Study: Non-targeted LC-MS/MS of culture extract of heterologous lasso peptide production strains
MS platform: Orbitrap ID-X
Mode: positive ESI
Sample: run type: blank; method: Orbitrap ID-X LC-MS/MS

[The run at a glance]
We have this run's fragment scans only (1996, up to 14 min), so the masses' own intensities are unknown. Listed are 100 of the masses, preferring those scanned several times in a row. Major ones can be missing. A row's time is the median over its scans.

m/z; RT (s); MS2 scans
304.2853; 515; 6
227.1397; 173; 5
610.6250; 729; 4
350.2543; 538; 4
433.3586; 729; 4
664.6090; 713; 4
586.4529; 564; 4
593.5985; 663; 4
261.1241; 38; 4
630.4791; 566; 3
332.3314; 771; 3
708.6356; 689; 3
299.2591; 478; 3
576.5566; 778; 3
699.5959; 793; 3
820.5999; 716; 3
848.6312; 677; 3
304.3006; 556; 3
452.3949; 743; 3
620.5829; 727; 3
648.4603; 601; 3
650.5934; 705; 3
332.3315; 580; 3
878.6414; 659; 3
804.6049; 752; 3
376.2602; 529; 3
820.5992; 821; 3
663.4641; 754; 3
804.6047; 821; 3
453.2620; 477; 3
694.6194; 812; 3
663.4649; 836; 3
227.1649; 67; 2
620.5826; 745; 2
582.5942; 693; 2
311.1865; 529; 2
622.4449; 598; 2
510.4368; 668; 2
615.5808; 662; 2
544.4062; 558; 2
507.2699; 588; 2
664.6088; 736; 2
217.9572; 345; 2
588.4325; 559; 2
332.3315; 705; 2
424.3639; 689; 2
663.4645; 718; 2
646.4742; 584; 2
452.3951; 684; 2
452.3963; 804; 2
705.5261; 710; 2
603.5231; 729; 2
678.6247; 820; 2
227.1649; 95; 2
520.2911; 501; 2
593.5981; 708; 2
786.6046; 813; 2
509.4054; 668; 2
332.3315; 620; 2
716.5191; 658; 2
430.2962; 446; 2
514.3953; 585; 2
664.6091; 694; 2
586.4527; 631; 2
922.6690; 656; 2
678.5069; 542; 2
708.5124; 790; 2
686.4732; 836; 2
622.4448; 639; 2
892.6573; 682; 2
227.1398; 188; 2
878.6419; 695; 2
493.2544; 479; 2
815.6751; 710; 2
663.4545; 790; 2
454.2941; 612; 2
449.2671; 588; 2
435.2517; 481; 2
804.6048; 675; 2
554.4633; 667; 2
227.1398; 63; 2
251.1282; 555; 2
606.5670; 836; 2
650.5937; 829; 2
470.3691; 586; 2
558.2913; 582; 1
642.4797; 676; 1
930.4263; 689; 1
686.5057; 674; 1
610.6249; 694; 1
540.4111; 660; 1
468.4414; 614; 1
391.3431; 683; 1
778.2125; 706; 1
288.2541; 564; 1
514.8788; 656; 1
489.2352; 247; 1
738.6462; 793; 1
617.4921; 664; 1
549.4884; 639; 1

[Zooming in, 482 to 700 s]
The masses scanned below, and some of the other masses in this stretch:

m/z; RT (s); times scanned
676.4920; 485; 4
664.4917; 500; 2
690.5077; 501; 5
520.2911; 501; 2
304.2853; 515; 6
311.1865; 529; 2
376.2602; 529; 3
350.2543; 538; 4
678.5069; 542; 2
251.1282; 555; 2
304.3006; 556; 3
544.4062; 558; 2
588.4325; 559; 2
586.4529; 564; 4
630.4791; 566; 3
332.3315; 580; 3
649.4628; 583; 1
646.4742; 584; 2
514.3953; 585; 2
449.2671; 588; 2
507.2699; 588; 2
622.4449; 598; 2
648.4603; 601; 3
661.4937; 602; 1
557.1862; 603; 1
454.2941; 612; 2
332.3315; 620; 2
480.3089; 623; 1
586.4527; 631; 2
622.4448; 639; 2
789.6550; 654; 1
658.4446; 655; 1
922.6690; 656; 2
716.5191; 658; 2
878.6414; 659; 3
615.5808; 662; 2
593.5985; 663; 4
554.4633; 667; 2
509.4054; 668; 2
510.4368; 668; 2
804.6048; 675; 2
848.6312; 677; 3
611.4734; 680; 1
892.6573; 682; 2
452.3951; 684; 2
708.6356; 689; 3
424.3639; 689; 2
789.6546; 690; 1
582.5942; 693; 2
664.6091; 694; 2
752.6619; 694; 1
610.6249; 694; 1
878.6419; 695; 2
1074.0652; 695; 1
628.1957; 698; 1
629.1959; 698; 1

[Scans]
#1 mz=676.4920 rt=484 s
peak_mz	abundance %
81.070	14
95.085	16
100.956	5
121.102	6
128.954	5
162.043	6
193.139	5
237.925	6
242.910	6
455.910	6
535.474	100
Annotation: Lipid: PE 31:1 (C36H70NO8P, [M+H]+).
Annotated peaks: 81.070 = C6H9+; 95.085 = C7H11+; 121.102 = C9H13+

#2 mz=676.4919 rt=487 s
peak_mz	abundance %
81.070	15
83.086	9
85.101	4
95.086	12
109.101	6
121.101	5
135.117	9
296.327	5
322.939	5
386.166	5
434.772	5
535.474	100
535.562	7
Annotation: phosphatidylethanolamine; PE 31:1; C36H70NO8P; [M+H]+.
Annotated peaks: 81.070 = C6H9+; 83.086 = C6H11+; 85.101 = C6H13+; 95.086 = C7H11+; 109.101 = C8H13+; 121.101 = C9H13+; 135.117 = C10H15+

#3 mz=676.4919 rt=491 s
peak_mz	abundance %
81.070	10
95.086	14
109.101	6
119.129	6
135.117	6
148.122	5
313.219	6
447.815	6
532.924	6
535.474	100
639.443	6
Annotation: PE 31:1, C36H70NO8P, [M+H]+; phosphatidylethanolamine by its class-specific fragments.
Annotated peaks: 81.070 = C6H9+; 95.086 = C7H11+; 109.101 = C8H13+; 135.117 = C10H15+

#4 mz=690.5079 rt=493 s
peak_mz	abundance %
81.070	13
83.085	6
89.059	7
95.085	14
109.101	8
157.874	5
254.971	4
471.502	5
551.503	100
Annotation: The ion is C37H73NO8P+. Confidence 0.99. Class: Glycerophospholipids.
Annotated peaks: 81.070 = C6H9+; 83.085 = C6H11+; 95.085 = C7H11+; 109.101 = C8H13+; 551.503 = C35H67O4+

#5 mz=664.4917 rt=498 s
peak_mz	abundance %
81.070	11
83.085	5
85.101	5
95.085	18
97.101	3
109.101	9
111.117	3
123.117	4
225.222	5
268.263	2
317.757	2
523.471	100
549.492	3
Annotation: Lipid: PE 30:0 (C35H70NO8P, [M+H]+). Only the total of carbons and double bonds is known.
Annotated peaks: 81.070 = C6H9+; 83.085 = C6H11+; 85.101 = C6H13+; 95.085 = C7H11+; 109.101 = C8H13+; 225.222 = C15H29O+; 523.471 = C33H63O4+

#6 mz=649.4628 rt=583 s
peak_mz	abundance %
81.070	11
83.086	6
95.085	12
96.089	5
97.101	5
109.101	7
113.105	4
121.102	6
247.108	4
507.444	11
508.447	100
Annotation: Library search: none. Formula: undetermined. Small ions: 109.101 C8H13+, 95.085 C7H11+, 83.086 C6H11+, 81.070 C6H9+.

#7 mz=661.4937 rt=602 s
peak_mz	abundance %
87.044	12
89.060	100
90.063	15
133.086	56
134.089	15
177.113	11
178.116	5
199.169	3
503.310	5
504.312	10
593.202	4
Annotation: Likely formula C32H66O12 ([M+NH4]+, ion C32H70NO12+). The selected precursor is its M+1 isotope peak. Confidence 0.71.

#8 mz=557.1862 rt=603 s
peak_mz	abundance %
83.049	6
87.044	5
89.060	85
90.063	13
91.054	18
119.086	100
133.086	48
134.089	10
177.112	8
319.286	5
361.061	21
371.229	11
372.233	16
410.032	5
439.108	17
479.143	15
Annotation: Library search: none. Candidate ion formulas, none certain: C19H34N4O13P+, score 0.11. Small ions: 119.086 C9H11+, 91.054 C7H7+, 89.060 C4H9O2+, 83.049 C5H7O+. Possible markers: 91.054 (benzyl or tropylium), 89.060 (polyethylene glycol unit).

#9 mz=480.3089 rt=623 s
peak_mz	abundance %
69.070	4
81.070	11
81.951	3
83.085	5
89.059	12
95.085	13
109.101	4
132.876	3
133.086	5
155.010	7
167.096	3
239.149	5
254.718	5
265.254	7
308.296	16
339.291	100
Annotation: The ion is C23H47NO7P+. A better scan would help confirm this.

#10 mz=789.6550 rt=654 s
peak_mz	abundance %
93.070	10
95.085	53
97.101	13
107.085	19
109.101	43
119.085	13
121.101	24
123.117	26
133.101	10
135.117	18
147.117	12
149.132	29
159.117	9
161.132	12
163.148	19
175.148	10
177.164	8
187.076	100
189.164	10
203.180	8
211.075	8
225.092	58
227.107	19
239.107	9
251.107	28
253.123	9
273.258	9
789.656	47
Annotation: Tentatively CC(C)=CCCC(C)=CCCC(C)=CCCC(C)=CCCC(C)=CCCC(C)=CCCC(C)CCCC(C)CCCC(C)=CCC1=C(C)C(=O)c2ccccc2C1=O or a related isomer (C56H84O2, [M+H]+). Confidence 0.51. Class: Prenol lipids.
Annotated peaks: 93.070 = C7H9+; 95.085 = C7H11+; 97.101 = C7H13+; 107.085 = C8H11+; 109.101 = C8H13+; 119.085 = C9H11+; 121.101 = C9H13+; 123.117 = C9H15+; 135.117 = C10H15+; 147.117 = C11H15+; 149.132 = C11H17+; 159.117 = C12H15+; 161.132 = C12H17+; 163.148 = C12H19+; 175.148 = C13H19+; 177.164 = C13H21+; 187.076 = C12H11O2+; 189.164 = C14H21+; 203.180 = C15H23+; 211.075 = C14H11O2+; 225.092 = C15H13O2+; 227.107 = C15H15O2+; 253.123 = C17H17O2+; 273.258 = C20H33+; 789.656 = C56H85O2+ precursor

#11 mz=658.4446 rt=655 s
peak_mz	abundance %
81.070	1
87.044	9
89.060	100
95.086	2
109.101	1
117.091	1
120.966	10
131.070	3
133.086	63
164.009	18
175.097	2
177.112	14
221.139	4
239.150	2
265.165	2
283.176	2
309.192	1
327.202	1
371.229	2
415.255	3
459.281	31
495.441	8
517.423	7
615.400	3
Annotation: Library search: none. Candidate ion formulas, none certain: C33H66NNaO8P+, score 0.14. Small ions: 89.060 C4H9O2+, 87.044 C4H7O2+. Possible markers: 89.060 (polyethylene glycol unit).

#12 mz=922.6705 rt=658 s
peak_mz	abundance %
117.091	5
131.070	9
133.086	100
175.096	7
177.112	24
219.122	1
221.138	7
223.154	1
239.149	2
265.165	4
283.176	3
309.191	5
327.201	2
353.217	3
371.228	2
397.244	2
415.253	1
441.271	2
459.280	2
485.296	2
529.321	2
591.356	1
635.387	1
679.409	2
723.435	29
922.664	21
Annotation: Ion formula probably C45H96NO17+. Confidence 0.61.
Candidates for C45H92O17 [M+NH4]+, with the chance of each: CCCCCCCCCCCCCOCCOCCOCCOCCOCCOCCOCCOCCOCCOCCOCCOCCOCCOCCOCCOCCO (0.32); not listed (0.68)
Annotated peaks: 117.091 = C6H13O2+; 131.070 = C6H11O3+; 175.096 = C8H15O4+; 221.138 = C10H21O5+; 309.191 = C14H29O7+; 723.435 = C32H67O17+; 922.664 = C45H96NO17+ precursor

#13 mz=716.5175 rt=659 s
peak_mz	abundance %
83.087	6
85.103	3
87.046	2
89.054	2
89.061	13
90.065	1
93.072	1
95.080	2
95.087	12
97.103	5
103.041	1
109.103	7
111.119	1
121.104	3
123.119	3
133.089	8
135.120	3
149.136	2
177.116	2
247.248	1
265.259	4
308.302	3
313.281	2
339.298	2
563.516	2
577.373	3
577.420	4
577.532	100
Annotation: The ion is C35H74NO13+. A better scan would help confirm this.

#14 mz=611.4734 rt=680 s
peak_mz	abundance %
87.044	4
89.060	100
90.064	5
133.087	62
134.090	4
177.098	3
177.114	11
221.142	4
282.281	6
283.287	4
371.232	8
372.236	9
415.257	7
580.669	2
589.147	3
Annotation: Ion formula probably C32H67O10+. This ion alone may not settle the call. Confidence 0.77.
Annotated peaks: 87.044 = C4H7O2+; 89.060 = C4H9O2+

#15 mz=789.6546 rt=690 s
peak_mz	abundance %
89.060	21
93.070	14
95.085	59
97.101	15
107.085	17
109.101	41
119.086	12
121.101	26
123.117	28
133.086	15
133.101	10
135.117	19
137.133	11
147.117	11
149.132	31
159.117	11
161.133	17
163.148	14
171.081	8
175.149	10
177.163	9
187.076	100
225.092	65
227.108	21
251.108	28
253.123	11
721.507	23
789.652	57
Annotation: Tentatively CC(C)=CCCC(C)=CCCC(C)=CCCC(C)=CCCC(C)=CCCC(C)=CCCC(C)CCCC(C)CCCC(C)=CCC1=C(C)C(=O)c2ccccc2C1=O or a related isomer (C56H84O2, [M+H]+). Confidence 0.51.
Annotated peaks: 93.070 = C7H9+; 95.085 = C7H11+; 97.101 = C7H13+; 107.085 = C8H11+; 109.101 = C8H13+; 119.086 = C9H11+; 121.101 = C9H13+; 123.117 = C9H15+; 135.117 = C10H15+; 137.133 = C10H17+; 147.117 = C11H15+; 149.132 = C11H17+; 159.117 = C12H15+; 161.133 = C12H17+; 163.148 = C12H19+; 171.081 = C12H11O+; 175.149 = C13H19+; 177.163 = C13H21+; 187.076 = C12H11O2+; 789.652 = C56H85O2+ precursor

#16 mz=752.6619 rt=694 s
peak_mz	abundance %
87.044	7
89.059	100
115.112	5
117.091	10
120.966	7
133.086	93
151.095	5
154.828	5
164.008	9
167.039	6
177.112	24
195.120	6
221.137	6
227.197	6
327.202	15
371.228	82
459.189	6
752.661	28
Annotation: Ion formula probably C42H90NO9+. Confidence 0.52.
Candidates for C42H86O9 [M+NH4]+, with the chance of each: CCCCCCCCCCCCCCCCCCCCCCCCCCOCCOCCOCCOCCOCCOCCOCCOCCO (in silico) (0.19); not listed (0.81)
Annotated peaks: 87.044 = C4H7O2+; 115.112 = C7H15O+; 117.091 = C6H13O2+; 327.202 = C14H31O8+; 752.661 = C42H90NO9+ precursor

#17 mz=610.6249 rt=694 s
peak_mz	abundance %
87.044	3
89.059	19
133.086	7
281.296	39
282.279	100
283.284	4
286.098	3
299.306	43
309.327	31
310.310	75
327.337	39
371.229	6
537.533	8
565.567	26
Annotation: Ion formula probably C38H80N3O2+. This ion alone may not settle the call. Confidence 0.65.
Annotated peaks: 281.296 = C18H37N2+; 282.279 = C18H36NO+; 299.306 = C18H39N2O+; 309.327 = C20H41N2+; 310.310 = C20H40NO+; 327.337 = C20H43N2O+; 565.567 = C36H73N2O2+ (loss of C2H7N)

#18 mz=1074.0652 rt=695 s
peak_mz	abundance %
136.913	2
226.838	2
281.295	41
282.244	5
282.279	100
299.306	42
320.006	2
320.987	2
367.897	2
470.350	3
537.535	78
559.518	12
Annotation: Ion formula probably C68H137N4O4+. Confidence 0.84.
Annotated peaks: 281.295 = C18H37N2+; 282.279 = C18H36NO+; 299.306 = C18H39N2O+

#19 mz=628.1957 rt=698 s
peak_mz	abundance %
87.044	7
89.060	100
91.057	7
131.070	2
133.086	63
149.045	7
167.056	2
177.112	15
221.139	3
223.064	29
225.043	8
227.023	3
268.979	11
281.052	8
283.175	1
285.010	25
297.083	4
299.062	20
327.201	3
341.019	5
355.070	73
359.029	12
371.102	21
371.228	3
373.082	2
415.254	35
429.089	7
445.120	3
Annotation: Likely siloxane background ion. A better scan would help confirm this. Confidence 0.93.

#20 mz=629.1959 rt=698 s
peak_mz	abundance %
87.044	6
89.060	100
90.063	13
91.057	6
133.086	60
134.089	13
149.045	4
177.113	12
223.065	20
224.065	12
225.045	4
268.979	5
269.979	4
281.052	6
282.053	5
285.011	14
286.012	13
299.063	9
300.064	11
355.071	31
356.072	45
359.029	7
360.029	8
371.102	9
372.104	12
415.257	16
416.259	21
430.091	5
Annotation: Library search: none. Formula: undetermined. Small ions: 89.060 C4H9O2+, 87.044 C4H7O2+. Possible markers: 89.060 (polyethylene glycol unit).

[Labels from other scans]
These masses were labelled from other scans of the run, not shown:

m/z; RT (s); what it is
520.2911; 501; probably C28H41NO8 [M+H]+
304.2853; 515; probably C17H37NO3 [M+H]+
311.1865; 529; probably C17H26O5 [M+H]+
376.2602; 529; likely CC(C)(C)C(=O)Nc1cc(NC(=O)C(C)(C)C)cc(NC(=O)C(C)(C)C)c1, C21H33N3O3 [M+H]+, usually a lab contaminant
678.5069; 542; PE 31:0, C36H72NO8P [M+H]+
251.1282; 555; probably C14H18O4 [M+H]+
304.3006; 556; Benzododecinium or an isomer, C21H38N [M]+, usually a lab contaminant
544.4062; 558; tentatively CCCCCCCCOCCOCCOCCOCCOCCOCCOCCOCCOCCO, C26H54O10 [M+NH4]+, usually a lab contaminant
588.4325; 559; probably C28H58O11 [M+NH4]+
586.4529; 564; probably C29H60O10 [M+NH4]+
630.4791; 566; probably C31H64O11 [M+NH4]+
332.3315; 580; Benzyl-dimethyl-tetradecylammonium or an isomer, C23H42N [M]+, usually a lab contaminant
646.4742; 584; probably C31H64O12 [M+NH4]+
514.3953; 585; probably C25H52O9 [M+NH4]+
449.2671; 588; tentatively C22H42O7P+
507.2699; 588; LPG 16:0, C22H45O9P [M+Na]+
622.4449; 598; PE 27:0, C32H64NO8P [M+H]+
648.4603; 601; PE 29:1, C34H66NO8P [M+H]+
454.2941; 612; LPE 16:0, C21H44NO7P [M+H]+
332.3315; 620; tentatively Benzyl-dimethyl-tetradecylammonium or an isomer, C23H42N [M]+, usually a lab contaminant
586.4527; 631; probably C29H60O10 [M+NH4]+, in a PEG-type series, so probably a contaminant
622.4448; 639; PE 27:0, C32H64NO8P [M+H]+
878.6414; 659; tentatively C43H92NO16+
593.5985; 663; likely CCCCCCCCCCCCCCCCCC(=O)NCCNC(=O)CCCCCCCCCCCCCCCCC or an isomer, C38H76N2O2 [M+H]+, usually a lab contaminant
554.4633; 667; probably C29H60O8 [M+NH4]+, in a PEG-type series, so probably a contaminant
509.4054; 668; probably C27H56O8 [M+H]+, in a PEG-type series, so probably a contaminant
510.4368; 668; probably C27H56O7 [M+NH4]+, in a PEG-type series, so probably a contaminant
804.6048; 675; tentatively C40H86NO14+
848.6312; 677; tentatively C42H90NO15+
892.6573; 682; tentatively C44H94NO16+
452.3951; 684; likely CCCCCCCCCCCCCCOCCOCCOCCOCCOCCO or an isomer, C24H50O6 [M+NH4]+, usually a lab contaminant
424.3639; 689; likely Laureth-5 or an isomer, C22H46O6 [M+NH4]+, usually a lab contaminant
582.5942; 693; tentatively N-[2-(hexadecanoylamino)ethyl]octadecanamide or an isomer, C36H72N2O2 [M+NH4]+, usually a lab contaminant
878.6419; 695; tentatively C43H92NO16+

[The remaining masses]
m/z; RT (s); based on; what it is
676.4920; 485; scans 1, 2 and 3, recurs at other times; PE 31:1, C36H70NO8P [M+H]+ (perhaps background, or a peak's tail)
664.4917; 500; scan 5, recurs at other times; PE 30:0, C35H70NO8P [M+H]+ (perhaps background, or a peak's tail)
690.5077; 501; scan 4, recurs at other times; C37H73NO8P+ (perhaps background, or a peak's tail)
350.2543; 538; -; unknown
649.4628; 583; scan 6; unknown
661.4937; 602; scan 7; perhaps an isotope peak of C32H70NO12+
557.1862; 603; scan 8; unknown
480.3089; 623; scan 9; probably C23H47NO7P+
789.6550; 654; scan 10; tentatively CC(C)=CCCC(C)=CCCC(C)=CCCC(C)=CCCC(C)=CCCC(C)=CCCC(C)CCCC(C)CCCC(C)=CCC1=C(C)C(=O)c2ccccc2C1=O or an isomer, C56H84O2 [M+H]+
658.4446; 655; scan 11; unknown
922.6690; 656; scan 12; tentatively C45H96NO17+
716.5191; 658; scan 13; probably C35H74NO13+
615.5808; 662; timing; probably [M+Na]+ of the molecule that gives 593.5985 (C38H76N2O2), usually a lab contaminant
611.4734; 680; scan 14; tentatively C32H67O10+
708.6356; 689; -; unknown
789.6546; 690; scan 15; tentatively CC(C)=CCCC(C)=CCCC(C)=CCCC(C)=CCCC(C)=CCCC(C)=CCCC(C)CCCC(C)CCCC(C)=CCC1=C(C)C(=O)c2ccccc2C1=O or an isomer, C56H84O2 [M+H]+
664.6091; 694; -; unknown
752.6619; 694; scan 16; tentatively C42H90NO9+
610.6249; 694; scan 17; tentatively C38H80N3O2+
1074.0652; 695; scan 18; tentatively C68H137N4O4+
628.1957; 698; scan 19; probably a siloxane background ion
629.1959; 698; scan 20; unknown

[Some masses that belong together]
- At 663 s, 2 masses probably come from one molecule, likely CCCCCCCCCCCCCCCCCC(=O)NCCNC(=O)CCCCCCCCCCCCCCCCC or an isomer (C38H76N2O2), usually a lab contaminant: 593.5985 [M+H]+ and 615.5808 [M+Na]+.